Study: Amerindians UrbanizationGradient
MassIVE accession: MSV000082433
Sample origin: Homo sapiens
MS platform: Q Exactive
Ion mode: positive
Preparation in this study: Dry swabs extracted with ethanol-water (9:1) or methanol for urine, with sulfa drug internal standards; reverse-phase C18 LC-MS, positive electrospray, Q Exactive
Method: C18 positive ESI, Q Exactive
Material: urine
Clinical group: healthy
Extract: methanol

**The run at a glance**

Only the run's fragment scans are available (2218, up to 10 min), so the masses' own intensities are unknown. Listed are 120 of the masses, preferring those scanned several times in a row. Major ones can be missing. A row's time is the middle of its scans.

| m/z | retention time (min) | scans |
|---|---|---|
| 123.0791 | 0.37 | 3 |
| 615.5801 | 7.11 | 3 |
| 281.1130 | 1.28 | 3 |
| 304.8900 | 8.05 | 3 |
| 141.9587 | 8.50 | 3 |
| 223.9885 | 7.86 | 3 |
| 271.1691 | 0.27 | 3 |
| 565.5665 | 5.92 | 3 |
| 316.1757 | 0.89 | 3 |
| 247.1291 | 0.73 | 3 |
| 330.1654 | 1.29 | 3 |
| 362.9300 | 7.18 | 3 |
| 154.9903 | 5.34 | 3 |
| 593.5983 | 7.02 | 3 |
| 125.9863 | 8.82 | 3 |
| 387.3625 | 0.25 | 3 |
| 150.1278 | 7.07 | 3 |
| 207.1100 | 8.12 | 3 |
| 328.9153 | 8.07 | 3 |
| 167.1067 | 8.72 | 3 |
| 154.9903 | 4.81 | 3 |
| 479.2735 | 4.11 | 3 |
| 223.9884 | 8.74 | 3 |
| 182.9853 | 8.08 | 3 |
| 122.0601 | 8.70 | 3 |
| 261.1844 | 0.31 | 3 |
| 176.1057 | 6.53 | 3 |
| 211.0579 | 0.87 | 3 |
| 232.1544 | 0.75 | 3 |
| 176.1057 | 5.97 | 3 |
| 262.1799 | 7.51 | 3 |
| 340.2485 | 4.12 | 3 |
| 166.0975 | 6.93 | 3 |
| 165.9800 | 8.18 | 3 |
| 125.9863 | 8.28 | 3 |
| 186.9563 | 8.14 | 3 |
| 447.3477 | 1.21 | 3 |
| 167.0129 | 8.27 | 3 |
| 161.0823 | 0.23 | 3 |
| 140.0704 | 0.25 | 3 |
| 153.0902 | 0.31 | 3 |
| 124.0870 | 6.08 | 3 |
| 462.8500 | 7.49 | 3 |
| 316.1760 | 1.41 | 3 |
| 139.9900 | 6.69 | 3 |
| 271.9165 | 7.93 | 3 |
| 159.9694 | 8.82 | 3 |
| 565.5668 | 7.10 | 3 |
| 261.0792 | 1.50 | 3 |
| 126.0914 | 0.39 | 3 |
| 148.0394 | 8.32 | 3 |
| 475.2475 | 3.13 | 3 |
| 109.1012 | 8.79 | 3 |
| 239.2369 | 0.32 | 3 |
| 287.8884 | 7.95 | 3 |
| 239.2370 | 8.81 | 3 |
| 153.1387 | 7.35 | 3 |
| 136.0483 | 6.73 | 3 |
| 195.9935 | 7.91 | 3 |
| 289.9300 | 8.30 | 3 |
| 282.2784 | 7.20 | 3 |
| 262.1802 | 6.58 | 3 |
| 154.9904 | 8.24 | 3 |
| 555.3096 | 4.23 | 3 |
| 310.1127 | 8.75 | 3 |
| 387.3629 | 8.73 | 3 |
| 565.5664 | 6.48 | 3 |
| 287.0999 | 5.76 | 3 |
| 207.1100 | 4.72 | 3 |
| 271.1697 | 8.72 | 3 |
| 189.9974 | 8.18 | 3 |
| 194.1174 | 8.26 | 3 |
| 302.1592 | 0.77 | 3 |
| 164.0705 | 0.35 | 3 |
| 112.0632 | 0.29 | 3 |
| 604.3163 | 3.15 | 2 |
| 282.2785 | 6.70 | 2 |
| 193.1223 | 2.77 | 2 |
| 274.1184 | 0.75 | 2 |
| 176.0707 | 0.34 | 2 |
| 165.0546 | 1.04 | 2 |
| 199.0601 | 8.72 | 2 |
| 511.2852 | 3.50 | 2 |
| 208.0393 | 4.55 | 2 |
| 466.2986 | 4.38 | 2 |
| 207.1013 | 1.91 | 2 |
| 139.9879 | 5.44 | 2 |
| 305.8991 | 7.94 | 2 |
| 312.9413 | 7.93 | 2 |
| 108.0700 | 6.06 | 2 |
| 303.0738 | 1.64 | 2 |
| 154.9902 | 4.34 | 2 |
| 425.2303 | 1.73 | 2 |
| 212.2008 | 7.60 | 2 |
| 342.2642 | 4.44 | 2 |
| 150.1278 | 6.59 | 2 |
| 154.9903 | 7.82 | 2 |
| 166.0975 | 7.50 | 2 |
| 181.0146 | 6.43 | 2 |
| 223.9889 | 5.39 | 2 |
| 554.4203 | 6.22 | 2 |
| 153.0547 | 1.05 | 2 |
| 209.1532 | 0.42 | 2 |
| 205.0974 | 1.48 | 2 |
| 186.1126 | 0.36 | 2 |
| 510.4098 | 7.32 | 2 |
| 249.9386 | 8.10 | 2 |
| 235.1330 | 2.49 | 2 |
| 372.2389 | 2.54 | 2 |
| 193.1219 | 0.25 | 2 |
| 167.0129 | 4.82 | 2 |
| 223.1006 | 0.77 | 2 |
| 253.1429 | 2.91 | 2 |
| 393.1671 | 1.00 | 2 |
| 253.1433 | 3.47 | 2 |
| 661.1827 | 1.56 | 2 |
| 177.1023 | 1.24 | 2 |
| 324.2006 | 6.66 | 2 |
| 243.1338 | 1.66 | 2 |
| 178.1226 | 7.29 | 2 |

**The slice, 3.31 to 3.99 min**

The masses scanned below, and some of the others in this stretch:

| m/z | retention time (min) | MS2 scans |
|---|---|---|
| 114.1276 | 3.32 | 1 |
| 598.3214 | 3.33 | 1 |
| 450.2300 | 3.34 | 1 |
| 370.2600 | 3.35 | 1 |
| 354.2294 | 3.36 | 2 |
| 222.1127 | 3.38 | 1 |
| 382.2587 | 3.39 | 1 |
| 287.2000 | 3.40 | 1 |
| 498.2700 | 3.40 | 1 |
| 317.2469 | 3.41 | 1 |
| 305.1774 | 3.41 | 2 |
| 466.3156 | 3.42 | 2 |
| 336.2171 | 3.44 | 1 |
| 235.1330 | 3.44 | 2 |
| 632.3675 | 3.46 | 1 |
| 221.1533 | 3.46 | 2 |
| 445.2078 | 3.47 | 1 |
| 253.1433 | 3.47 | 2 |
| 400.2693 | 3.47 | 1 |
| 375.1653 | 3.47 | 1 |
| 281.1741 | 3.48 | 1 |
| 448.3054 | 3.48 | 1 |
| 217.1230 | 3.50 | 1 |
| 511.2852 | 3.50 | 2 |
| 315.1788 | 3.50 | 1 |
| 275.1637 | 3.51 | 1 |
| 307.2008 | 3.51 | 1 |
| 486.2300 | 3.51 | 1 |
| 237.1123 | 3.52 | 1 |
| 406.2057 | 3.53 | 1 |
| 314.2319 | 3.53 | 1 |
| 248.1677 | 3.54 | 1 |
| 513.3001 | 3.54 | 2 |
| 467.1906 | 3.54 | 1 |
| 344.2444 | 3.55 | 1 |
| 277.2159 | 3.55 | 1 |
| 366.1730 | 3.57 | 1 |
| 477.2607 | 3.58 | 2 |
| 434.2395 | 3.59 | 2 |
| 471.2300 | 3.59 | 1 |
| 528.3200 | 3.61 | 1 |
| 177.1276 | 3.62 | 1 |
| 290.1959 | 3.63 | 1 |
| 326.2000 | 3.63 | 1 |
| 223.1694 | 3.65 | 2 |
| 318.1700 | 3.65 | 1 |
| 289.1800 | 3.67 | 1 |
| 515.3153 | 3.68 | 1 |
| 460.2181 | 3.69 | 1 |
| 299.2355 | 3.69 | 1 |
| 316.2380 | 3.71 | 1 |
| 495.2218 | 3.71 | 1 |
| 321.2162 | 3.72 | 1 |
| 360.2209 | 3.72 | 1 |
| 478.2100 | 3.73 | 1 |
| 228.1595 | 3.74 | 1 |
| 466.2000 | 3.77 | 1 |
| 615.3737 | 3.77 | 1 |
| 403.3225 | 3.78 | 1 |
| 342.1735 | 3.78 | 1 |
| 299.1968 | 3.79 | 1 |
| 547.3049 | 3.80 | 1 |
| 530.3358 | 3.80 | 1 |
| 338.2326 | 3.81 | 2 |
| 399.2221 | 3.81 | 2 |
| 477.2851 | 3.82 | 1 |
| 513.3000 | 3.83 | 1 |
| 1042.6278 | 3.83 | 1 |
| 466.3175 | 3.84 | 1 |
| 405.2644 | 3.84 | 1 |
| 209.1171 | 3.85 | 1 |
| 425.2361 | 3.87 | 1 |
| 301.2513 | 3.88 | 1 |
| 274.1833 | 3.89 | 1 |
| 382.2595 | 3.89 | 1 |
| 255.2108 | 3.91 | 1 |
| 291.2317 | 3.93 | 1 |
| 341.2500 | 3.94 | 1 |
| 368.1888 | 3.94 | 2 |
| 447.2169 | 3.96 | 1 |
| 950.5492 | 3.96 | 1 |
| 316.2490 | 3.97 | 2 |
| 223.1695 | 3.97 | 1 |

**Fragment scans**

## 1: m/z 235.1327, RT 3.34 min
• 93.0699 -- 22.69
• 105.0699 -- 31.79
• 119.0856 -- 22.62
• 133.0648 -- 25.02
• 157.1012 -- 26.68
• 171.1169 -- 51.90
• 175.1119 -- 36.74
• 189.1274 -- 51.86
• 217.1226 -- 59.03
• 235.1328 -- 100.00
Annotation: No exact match. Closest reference: Terrecyclic Acid, C=C1C(=O)CC2C3CCC(C(=O)O)C12CC3(C)C ([M+H]+ 249.1485), shifted by -14.0157 (-CH2). Ion C14H19O3+, neutral C14H18O3. Likely change: one CH2 fewer (demethylated form or lower homolog). The formula is firmer than the structure.
Assigned peaks: 93.0699 = C7H9+; 105.0699 = C8H9+; 119.0856 = C9H11+; 133.0648 = C9H9O+; 157.1012 = C12H13+ (C2H6O3 lost); 171.1169 = C13H15+ (CH2O2 + H2O lost); 175.1119 = C12H15O+ (C2H4O2 lost); 189.1274 = C13H17O+ (CH2O2 lost); 217.1226 = C14H17O2+ (H2O lost); 235.1328 = C14H19O3+ (precursor)

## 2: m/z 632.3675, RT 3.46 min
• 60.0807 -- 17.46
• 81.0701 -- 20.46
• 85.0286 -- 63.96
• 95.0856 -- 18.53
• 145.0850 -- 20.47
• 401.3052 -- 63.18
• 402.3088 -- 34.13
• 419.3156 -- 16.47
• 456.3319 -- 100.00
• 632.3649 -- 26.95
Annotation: By mass alone: 95.0856 C7H11+, 85.0286 C4H5O2+, 81.0701 C6H9+, 60.0807 C3H10N+. No confident formula. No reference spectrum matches.

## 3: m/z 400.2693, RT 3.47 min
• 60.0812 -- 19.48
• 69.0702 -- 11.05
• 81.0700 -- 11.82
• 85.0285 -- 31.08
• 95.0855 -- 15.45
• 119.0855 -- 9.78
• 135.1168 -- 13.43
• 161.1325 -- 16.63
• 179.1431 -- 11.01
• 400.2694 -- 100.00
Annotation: Fragments are those of a acylcarnitine. Mass fits CAR 14:2;O2, C21H37NO6, as [M+H]+. The places of the oxygens and of any double bond are not determined.
Assigned peaks: 60.0812 = C3H10N+; 69.0702 = C5H9+; 81.0700 = C6H9+; 85.0285 = C4H5O2+; 95.0855 = C7H11+; 119.0855 = C9H11+; 135.1168 = C10H15+; 161.1325 = C12H17+; 179.1431 = C12H19O+; 400.2694 = C21H38NO6+ (precursor)

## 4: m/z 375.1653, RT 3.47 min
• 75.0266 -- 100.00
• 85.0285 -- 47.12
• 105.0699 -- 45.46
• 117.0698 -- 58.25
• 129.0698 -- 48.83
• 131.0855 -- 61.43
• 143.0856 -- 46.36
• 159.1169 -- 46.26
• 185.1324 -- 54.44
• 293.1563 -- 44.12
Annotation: C17H27O9+; most likely C17H26O9 as [M+H]+. No structure assigned. A better scan would help confirm this. Confidence 0.74.
Assigned peaks: 85.0285 = C4H5O2+; 105.0699 = C8H9+; 117.0698 = C9H9+; 129.0698 = C10H9+; 131.0855 = C10H11+; 143.0856 = C11H11+; 159.1169 = C12H15+; 185.1324 = C14H17+
Ranked candidates for C17H26O9 [M+H]+: COC(=O)C1C(C=C(C)COC2OC(C(=O)O)C(O)C(O)C2O)C1(C)C 0.10; none of these 0.90

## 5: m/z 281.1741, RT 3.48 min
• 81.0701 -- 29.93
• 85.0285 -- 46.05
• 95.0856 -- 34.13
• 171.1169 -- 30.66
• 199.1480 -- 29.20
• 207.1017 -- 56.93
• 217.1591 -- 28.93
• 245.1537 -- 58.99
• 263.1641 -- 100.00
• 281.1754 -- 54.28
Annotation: The ion is C16H25O4+. Confidence 1.00.
Assigned peaks: 81.0701 = C6H9+; 85.0285 = C4H5O2+; 95.0856 = C7H11+; 171.1169 = C13H15+; 199.1480 = C15H19+; 207.1017 = C12H15O3+ (C4H10O lost); 217.1591 = C15H21O+ (CH2O2 + H2O lost); 245.1537 = C16H21O2+ (2 H2O lost); 263.1641 = C16H23O3+ (H2O lost); 281.1754 = C16H25O4+ (precursor)

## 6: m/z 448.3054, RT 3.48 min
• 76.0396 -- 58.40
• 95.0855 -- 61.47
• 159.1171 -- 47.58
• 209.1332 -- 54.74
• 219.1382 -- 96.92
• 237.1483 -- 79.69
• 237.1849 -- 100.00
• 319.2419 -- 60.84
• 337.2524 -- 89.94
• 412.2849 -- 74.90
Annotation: The ion is C26H42NO5+. Confidence 1.00.
Assigned peaks: 76.0396 = C2H6NO2+; 95.0855 = C7H11+; 159.1171 = C12H15+; 209.1332 = C16H17+; 219.1382 = C14H19O2+; 237.1483 = C14H21O3+; 237.1849 = C15H25O2+; 319.2419 = C24H31+; 337.2524 = C24H33O+; 412.2849 = C26H38NO3+ (2 H2O lost)

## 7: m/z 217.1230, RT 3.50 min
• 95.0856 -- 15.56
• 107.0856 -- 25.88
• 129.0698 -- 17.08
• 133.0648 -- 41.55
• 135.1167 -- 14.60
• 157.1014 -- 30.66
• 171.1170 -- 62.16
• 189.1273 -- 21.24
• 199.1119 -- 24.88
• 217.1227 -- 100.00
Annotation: Comes out with scan 1, and together they fit one molecule, C14H18O3, as [M+H]+ there and [M+H-H2O]+ here. That would make the ion C14H17O2+.
Assigned peaks: 95.0856 = C7H11+; 107.0856 = C8H11+; 129.0698 = C10H9+ (C4H8O2 lost); 133.0648 = C9H9O+ (C5H8O lost); 135.1167 = C10H15+ (C4H2O2 lost); 157.1014 = C12H13+ (C2H4O2 lost); 171.1170 = C13H15+ (CH2O2 lost); 189.1273 = C13H17O+ (CO lost); 199.1119 = C14H15O+ (H2O lost); 217.1227 = C14H17O2+ (precursor)

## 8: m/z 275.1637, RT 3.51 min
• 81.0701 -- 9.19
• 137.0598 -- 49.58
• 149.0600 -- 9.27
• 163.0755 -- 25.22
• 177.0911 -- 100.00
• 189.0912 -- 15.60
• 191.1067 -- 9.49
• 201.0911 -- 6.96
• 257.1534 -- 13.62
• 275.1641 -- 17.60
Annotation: The ion is C17H23O3+. Confidence 1.00.
Assigned peaks: 81.0701 = C6H9+; 137.0598 = C8H9O2+; 149.0600 = C9H9O2+; 163.0755 = C10H11O2+; 177.0911 = C11H13O2+ (C6H10O lost); 189.0912 = C12H13O2+ (C5H10O lost); 191.1067 = C12H15O2+ (C5H8O lost); 201.0911 = C13H13O2+ (C4H10O lost); 257.1534 = C17H21O2+ (H2O lost); 275.1641 = C17H23O3+ (precursor)

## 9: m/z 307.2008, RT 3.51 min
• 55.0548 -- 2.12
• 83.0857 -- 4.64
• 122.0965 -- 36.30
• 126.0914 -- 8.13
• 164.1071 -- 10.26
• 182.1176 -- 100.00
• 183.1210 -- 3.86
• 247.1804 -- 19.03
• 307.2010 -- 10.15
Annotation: Best ion formula, uncertain: C17H27N2O3+. Confidence 0.51.
Assigned peaks: 83.0857 = C6H11+; 122.0965 = C8H12N+; 126.0914 = C7H12NO+; 164.1071 = C10H14NO+; 182.1176 = C10H16NO2+; 247.1804 = C15H23N2O+ (C2H4O2 lost); 307.2010 = C17H27N2O3+ (precursor)

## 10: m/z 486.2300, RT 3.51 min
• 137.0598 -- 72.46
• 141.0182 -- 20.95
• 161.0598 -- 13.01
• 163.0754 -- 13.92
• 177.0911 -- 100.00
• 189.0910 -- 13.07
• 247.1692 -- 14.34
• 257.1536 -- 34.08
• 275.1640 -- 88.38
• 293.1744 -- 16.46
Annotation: C23H36NO10+; most likely C23H32O10 as [M+NH4]+. No structure assigned. Confidence 0.98.
Assigned peaks: 137.0598 = C8H9O2+; 141.0182 = C6H5O4+; 161.0598 = C10H9O2+; 163.0754 = C10H11O2+; 177.0911 = C11H13O2+; 189.0910 = C12H13O2+; 247.1692 = C16H23O2+; 257.1536 = C17H21O2+; 275.1640 = C17H23O3+; 293.1744 = C17H25O4+

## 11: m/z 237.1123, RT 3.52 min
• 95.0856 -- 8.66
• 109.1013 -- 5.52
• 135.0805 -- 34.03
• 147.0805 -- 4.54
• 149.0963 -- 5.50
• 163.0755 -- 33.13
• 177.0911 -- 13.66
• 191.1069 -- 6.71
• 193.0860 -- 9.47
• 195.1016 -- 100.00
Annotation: The ion is C13H17O4+. Confidence 1.00.
Assigned peaks: 95.0856 = C7H11+; 109.1013 = C8H13+; 135.0805 = C9H11O+; 147.0805 = C10H11O+ (C3H6O3 lost); 149.0963 = C10H13O+ (C3H4O3 lost); 163.0755 = C10H11O2+ (C3H6O2 lost); 177.0911 = C11H13O2+ (C2H4O2 lost); 191.1069 = C12H15O2+ (CH2O2 lost); 193.0860 = C11H13O3+ (C2H4O lost); 195.1016 = C11H15O3+ (C2H2O lost)

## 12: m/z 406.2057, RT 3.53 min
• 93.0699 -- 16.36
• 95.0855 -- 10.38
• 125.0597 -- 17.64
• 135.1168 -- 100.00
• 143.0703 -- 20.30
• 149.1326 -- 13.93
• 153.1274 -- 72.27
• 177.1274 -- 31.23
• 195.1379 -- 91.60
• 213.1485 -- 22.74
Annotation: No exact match. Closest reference: 2-[2-[(Z)-pent-2-enyl]-3-[3,4,5-trihydroxy-6-(hydroxymethyl)oxan-2-yl]oxycyclopentyl]acetic acid, CCC=CCC1C(CC(=O)O)CCC1OC1OC(CO)C(O)C(O)C1O ([M+NH4]+ 392.2279), shifted by +13.9793 (+O -H2). So [M+NH4]+ of C18H28O9. The formula is firmer than the structure.
Assigned peaks: 93.0699 = C7H9+; 95.0855 = C7H11+; 125.0597 = C7H9O2+; 135.1168 = C10H15+; 149.1326 = C11H17+; 153.1274 = C10H17O+; 177.1274 = C12H17O+; 195.1379 = C12H19O2+

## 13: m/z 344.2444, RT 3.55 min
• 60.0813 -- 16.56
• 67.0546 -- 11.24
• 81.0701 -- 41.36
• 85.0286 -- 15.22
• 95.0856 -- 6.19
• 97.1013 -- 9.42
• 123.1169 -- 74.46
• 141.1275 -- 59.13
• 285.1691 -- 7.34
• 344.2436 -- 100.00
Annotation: C18H34NO5+; most likely C18H33NO5 as [M+H]+. No structure assigned. Confidence 0.84.
Assigned peaks: 60.0813 = C3H10N+; 67.0546 = C5H7+; 81.0701 = C6H9+; 85.0286 = C4H5O2+; 95.0856 = C7H11+; 97.1013 = C7H13+; 123.1169 = C9H15+; 141.1275 = C9H17O+; 285.1691 = C15H25O5+ (C3H9N lost); 344.2436 = C18H34NO5+ (precursor)

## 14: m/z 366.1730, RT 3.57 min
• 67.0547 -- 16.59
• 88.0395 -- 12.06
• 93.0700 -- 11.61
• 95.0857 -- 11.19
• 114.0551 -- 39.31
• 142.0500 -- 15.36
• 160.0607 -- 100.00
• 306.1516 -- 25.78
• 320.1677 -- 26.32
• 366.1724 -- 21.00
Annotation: C19H28NO4S+; most likely C19H27NO4S as [M+H]+. No structure assigned. Confidence 0.77.
Assigned peaks: 67.0547 = C5H7+; 88.0395 = C3H6NO2+; 93.0700 = C7H9+; 95.0857 = C7H11+; 114.0551 = C5H8NO2+; 142.0500 = C6H8NO3+; 160.0607 = C6H10NO4+; 306.1516 = C17H24NO2S+ (C2H4O2 lost); 320.1677 = C18H26NO2S+ (CH2O2 lost); 366.1724 = C19H28NO4S+ (precursor)

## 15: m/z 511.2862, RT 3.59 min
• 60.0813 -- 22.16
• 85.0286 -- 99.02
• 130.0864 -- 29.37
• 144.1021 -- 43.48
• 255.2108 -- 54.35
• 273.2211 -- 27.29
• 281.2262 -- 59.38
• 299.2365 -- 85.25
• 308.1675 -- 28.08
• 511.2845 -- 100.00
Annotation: By mass alone: 144.1021 C7H14NO2+, 130.0864 C6H12NO2+, 85.0286 C4H5O2+, 60.0813 C3H10N+. No confident formula. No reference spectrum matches.

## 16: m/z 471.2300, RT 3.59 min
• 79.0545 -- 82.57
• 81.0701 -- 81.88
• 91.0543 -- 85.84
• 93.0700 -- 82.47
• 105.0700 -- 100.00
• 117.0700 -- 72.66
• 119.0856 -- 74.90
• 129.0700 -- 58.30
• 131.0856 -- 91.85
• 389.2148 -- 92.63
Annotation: By mass alone: 131.0856 C10H11+, 129.0700 C10H9+, 119.0856 C9H11+, 117.0700 C9H9+, 105.0700 C8H9+, 93.0700 C7H9+, 91.0543 C7H7+, 81.0701 C6H9+, 79.0545 C6H7+. Tentative formulas, best first: C17H35N4O11+, score 0.25. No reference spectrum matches.

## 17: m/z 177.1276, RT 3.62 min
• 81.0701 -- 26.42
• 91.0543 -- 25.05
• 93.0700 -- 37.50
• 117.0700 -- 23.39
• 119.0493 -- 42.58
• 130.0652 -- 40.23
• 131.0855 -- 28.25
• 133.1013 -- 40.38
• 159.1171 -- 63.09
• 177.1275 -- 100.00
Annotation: The ion is C12H17O+. Confidence 1.00.
Assigned peaks: 81.0701 = C6H9+ (C6H8O lost); 91.0543 = C7H7+ (C5H10O lost); 93.0700 = C7H9+ (C5H8O lost); 117.0700 = C9H9+ (C3H8O lost); 119.0493 = C8H7O+ (C4H10 lost); 131.0855 = C10H11+ (C2H6O lost); 133.1013 = C10H13+ (C2H4O lost); 159.1171 = C12H15+ (H2O lost); 177.1275 = C12H17O+ (precursor)

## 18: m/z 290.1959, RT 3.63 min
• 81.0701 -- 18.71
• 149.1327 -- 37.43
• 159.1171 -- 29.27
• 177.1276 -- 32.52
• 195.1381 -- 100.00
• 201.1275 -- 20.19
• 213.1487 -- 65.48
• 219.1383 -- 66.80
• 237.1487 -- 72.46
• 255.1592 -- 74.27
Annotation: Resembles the [M+NH4]+ spectrum of FA 13:1;O3 (m/z 278.1962); the precursor differs by +C. Likely C14H24O5, observed as [M+NH4]+. The formula is firmer than the structure.
Assigned peaks: 81.0701 = C6H9+; 149.1327 = C11H17+; 159.1171 = C12H15+; 177.1276 = C12H17O+; 195.1381 = C12H19O2+; 201.1275 = C14H17O+; 213.1487 = C12H21O3+ (C2H7NO2 lost); 219.1383 = C14H19O2+; 237.1487 = C14H21O3+ (2 H2O + NH3 lost); 255.1592 = C14H23O4+ (H2O + NH3 lost)

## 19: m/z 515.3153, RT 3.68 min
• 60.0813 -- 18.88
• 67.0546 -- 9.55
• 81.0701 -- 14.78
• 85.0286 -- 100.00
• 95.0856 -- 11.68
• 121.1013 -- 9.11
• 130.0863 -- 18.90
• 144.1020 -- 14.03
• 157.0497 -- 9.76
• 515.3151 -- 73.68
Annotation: By mass alone: 144.1020 C7H14NO2+, 130.0863 C6H12NO2+, 121.1013 C9H13+, 95.0856 C7H11+, 85.0286 C4H5O2+, 81.0701 C6H9+, 67.0546 C5H7+, 60.0813 C3H10N+. Tentative formulas, best first: C26H47N2O6S+, score 0.48. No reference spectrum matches.

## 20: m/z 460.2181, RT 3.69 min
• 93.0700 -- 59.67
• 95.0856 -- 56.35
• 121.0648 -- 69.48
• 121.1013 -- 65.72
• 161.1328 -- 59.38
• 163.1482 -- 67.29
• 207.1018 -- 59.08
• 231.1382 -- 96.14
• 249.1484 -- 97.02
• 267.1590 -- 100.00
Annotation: C21H34NO10+; most likely C21H30O10 as [M+NH4]+. No structure assigned. Confidence 0.97.
Assigned peaks: 93.0700 = C7H9+; 95.0856 = C7H11+; 121.0648 = C8H9O+; 121.1013 = C9H13+; 161.1328 = C12H17+; 163.1482 = C12H19+; 207.1018 = C12H15O3+; 231.1382 = C15H19O2+; 249.1484 = C15H21O3+; 267.1590 = C15H23O4+

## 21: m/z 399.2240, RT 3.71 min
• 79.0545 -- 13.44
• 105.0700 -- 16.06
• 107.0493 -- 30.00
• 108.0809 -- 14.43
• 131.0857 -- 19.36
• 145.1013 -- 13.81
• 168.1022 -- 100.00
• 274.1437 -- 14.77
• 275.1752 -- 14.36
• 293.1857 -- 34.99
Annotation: By mass alone: 145.1013 C11H13+, 131.0857 C10H11+, 108.0809 C7H10N+, 107.0493 C7H7O+, 105.0700 C8H9+, 79.0545 C6H7+. Tentative formulas, best first: C18H31N4O6+, score 0.22. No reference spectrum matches.

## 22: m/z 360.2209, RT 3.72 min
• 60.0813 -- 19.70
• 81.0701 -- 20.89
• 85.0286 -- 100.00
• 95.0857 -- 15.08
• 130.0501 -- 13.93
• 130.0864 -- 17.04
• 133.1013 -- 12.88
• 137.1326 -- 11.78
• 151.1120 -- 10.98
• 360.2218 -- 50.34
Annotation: Best ion formula, uncertain: C18H34NO4S+. Confidence 0.81.
Assigned peaks: 60.0813 = C3H10N+; 81.0701 = C6H9+; 85.0286 = C4H5O2+; 95.0857 = C7H11+; 130.0501 = C5H8NO3+; 130.0864 = C6H12NO2+; 133.1013 = C10H13+; 137.1326 = C10H17+; 151.1120 = C10H15O+; 360.2218 = C18H34NO4S+ (precursor)

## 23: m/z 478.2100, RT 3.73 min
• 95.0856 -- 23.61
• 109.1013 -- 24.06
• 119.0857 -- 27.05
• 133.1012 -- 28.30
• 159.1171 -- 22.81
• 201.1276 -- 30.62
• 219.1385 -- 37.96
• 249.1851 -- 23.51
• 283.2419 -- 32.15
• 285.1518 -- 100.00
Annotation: By mass alone: 159.1171 C12H15+, 133.1012 C10H13+, 119.0857 C9H11+, 109.1013 C8H13+, 95.0856 C7H11+. Tentative formulas, best first: C23H33N3O6P+, score 0.08. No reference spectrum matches.

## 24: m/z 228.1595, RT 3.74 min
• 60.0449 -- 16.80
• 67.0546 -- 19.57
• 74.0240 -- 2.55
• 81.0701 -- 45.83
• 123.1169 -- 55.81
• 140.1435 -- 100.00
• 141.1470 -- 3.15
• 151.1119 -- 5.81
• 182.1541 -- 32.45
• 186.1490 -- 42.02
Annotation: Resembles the [M+H]+ spectrum of 1-acetamido-4-methylcyclohexane-1-carboxylic acid (CC(=O)NC1(C(=O)O)CCC(C)CC1, m/z 200.1281); the precursor differs by +C2H4. So [M+H]+ of C12H21NO3. The scaffold is a hypothesis.
Assigned peaks: 60.0449 = C2H6NO+; 67.0546 = C5H7+; 81.0701 = C6H9+; 123.1169 = C9H15+; 140.1435 = C9H18N+ (C3H4O3 lost); 182.1541 = C11H20NO+ (CH2O2 lost); 186.1490 = C10H20NO2+ (C2H2O lost)

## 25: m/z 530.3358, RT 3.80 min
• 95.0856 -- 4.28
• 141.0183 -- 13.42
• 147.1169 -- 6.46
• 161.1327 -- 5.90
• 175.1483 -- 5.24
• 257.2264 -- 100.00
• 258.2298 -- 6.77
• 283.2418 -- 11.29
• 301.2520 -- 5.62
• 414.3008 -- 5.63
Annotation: C27H48NO9+; most likely C27H44O9 as [M+NH4]+. No structure assigned. Confidence 0.94. Likely class: Steroids and steroid derivatives.
Assigned peaks: 95.0856 = C7H11+; 141.0183 = C6H5O4+; 147.1169 = C11H15+; 161.1327 = C12H17+; 175.1483 = C13H19+; 257.2264 = C19H29+; 283.2418 = C21H31+; 301.2520 = C21H33O+; 414.3008 = C26H40NO3+
Ranked candidates for C27H44O9 [M+NH4]+: Pregnanetriol 3a-O-b-glucuronide, CC(O)C1(O)CCC2C3CCC4CC(OC5OC(C(=O)O)C(O)C(O)C5O)CCC4(C)C3CCC21C 0.36; CC(O)C1CCC2C3CC(OC4OC(C(=O)O)C(O)C(O)C4O)C4CC(O)CCC4(C)C3CCC12C 0.07; CC(O)C1CCC2C3CC(O)C4CC(OC5OC(C(=O)O)C(O)C(O)C5O)CCC4(C)C3CCC12C 0.06; CC12CCC(O)CC1CCC1C2CCC2(C)C(C(CO)OC3OC(C(=O)O)C(O)C(O)C3O)CCC12 0.04; none of these 0.47

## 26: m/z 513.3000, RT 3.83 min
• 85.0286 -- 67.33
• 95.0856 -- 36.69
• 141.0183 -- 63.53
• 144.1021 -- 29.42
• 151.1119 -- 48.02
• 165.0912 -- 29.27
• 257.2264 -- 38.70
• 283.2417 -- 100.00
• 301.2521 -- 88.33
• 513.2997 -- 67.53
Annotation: Best ion formula, uncertain: C27H43O9+. The selected precursor is its M+2 isotope peak. Confidence 0.68.

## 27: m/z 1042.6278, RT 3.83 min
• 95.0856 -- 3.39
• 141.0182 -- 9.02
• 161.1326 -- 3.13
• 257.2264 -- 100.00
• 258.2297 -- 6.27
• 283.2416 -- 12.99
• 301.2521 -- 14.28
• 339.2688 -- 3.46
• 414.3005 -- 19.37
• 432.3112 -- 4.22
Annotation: C54H92NO18+; most likely C27H44O9 as [2M+NH4]+. No structure assigned. Confidence 0.84. Likely class: Steroids and steroid derivatives. Another ion of the same compound would help confirm this.
Assigned peaks: 141.0182 = C6H5O4+; 257.2264 = C19H29+; 283.2416 = C21H31+; 301.2521 = C21H33O+; 414.3005 = C26H40NO3+; 432.3112 = C26H42NO4+

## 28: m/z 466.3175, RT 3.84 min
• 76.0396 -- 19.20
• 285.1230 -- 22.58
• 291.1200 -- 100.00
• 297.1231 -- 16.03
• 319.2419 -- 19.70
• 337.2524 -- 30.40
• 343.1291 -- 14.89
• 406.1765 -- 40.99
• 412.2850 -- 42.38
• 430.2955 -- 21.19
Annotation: The ion is C26H44NO6+.

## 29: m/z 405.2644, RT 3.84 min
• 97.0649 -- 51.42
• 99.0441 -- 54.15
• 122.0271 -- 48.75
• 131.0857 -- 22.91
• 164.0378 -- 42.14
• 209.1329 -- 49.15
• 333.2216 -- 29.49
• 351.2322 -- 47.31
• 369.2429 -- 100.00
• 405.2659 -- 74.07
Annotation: The ion is C24H37O5+. Confidence 1.00. Likely class: Steroids and steroid derivatives.
Assigned peaks: 97.0649 = C6H9O+; 99.0441 = C5H7O2+; 131.0857 = C10H11+; 209.1329 = C16H17+; 333.2216 = C24H29O+; 351.2322 = C24H31O2+ (3 H2O lost); 369.2429 = C24H33O3+ (2 H2O lost); 405.2659 = C24H37O5+ (precursor)

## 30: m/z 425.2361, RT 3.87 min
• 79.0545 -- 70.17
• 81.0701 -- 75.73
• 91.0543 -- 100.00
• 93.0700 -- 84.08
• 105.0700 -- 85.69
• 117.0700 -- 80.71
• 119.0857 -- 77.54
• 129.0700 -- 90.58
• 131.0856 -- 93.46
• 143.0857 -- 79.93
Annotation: By mass alone: 143.0857 C11H11+, 131.0856 C10H11+, 129.0700 C10H9+, 119.0857 C9H11+, 117.0700 C9H9+, 105.0700 C8H9+, 93.0700 C7H9+, 91.0543 C7H7+, 81.0701 C6H9+, 79.0545 C6H7+. Tentative formulas, best first: C23H37O5S+, score 0.27; C19H37O10+, score 0.10. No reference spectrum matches.

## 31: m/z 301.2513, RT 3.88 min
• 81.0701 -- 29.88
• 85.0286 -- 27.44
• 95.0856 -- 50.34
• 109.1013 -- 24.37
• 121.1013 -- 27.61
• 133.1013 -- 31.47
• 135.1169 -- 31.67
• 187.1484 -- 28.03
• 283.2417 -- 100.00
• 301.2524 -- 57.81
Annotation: Level 3: related to the [M+H-H2O]+ ion of Androsterone, CC12CCC3C(CCC4CC(O)CCC43C)C1CCC2=O, with +C2H4 (+28.0313 Da). That gives C21H33O+. The formula is firmer than the structure.
Assigned peaks: 81.0701 = C6H9+; 95.0856 = C7H11+; 109.1013 = C8H13+; 121.1013 = C9H13+; 133.1013 = C10H13+; 135.1169 = C10H15+; 187.1484 = C14H19+; 283.2417 = C21H31+ (H2O lost); 301.2524 = C21H33O+ (precursor)

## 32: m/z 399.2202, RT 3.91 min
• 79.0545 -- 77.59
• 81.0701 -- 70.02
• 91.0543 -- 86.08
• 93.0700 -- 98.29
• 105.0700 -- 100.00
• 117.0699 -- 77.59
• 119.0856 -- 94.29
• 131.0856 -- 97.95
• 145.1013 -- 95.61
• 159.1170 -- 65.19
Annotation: Tentative formulas, best first: C21H35O5S+, score 0.81. Assuming C21H35O5S+: fragment formulas: 159.1170 C12H15+, 145.1013 C11H13+, 131.0856 C10H11+, 119.0856 C9H11+, 117.0699 C9H9+, 105.0700 C8H9+, 93.0700 C7H9+, 91.0543 C7H7+, 81.0701 C6H9+, 79.0545 C6H7+. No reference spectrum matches.

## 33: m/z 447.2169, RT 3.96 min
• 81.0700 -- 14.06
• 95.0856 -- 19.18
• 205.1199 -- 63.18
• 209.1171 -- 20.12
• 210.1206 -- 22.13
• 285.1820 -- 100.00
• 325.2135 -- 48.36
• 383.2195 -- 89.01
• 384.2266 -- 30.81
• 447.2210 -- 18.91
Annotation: By mass alone: 95.0856 C7H11+, 81.0700 C6H9+. No confident formula. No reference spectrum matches.

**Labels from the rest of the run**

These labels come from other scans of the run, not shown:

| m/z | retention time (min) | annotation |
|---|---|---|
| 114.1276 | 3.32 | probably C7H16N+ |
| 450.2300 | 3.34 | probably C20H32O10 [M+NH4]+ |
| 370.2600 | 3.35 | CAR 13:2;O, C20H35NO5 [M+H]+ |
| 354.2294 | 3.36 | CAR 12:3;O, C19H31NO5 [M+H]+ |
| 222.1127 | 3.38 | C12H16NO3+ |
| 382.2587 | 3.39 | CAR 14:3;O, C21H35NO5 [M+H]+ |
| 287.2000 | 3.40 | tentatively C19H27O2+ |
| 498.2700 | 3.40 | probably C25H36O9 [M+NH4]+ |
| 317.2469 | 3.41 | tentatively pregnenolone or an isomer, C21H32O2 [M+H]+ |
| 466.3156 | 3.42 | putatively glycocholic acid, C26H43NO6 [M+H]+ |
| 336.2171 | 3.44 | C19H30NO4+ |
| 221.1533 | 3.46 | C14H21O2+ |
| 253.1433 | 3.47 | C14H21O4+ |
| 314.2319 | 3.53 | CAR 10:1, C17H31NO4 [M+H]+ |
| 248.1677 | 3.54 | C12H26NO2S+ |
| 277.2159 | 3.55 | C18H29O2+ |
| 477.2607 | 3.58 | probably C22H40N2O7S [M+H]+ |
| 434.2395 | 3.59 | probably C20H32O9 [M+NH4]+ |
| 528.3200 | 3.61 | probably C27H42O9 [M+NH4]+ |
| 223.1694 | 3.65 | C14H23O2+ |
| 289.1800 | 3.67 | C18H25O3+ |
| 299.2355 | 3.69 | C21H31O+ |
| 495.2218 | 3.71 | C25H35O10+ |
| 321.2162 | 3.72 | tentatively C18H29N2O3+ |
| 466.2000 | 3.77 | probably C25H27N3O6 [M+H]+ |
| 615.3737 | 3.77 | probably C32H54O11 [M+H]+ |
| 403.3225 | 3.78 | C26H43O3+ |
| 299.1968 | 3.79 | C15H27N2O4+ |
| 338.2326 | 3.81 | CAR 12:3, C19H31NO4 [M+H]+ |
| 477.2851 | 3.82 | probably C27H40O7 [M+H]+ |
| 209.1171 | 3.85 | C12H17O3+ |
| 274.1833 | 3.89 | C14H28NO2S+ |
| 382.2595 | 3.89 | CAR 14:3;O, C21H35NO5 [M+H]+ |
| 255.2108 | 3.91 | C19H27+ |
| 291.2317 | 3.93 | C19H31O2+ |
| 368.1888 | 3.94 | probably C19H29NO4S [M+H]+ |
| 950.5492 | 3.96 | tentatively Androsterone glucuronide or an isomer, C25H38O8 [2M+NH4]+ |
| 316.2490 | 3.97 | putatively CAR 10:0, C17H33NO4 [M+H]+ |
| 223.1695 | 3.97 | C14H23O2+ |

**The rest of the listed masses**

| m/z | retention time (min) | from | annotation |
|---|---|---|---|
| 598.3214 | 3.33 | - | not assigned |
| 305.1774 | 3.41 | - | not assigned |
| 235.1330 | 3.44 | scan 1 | probably C14H18O3 [M+H]+ |
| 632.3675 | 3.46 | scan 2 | not assigned |
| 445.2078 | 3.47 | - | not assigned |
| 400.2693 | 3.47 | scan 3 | CAR 14:2;O2, C21H37NO6 [M+H]+ |
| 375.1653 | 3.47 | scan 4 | probably C17H26O9 [M+H]+ |
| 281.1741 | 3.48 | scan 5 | C16H25O4+ |
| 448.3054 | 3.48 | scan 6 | C26H42NO5+ |
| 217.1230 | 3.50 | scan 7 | C14H17O2+ |
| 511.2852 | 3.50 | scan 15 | not assigned |
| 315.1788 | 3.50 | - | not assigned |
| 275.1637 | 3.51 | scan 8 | C17H23O3+ |
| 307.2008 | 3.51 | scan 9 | tentatively C17H27N2O3+ |
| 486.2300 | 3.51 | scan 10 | probably C23H32O10 [M+NH4]+ |
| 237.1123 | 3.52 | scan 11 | C13H17O4+ |
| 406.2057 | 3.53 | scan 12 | probably C18H28O9 [M+NH4]+ |
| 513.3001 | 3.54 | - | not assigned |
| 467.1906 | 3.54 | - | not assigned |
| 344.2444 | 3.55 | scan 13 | probably C18H33NO5 [M+H]+ |
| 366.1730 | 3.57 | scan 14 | probably C19H27NO4S [M+H]+ |
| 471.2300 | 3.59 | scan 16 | not assigned |
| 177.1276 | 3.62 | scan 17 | C12H17O+ |
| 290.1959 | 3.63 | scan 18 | probably C14H24O5 [M+NH4]+ |
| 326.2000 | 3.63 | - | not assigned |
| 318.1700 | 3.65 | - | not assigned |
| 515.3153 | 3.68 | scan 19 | not assigned |
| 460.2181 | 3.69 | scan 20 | probably C21H30O10 [M+NH4]+ |
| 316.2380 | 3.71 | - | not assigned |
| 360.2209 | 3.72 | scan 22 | tentatively C18H34NO4S+ |
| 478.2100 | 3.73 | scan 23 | not assigned |
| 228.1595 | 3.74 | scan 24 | probably C12H21NO3 [M+H]+ |
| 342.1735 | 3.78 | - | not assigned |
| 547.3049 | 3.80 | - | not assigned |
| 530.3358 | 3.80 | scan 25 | probably C27H44O9 [M+NH4]+ |
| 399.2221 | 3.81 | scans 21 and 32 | not assigned |
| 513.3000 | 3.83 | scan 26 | perhaps an isotope peak of C27H43O9+ |
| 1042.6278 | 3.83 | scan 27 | probably C27H44O9 [2M+NH4]+ |
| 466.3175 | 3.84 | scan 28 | probably C26H44NO6+ |
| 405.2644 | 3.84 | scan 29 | C24H37O5+ |
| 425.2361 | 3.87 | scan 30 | not assigned |
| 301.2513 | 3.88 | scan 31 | C21H33O+ |
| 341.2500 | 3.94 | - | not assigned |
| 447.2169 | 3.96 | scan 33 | not assigned |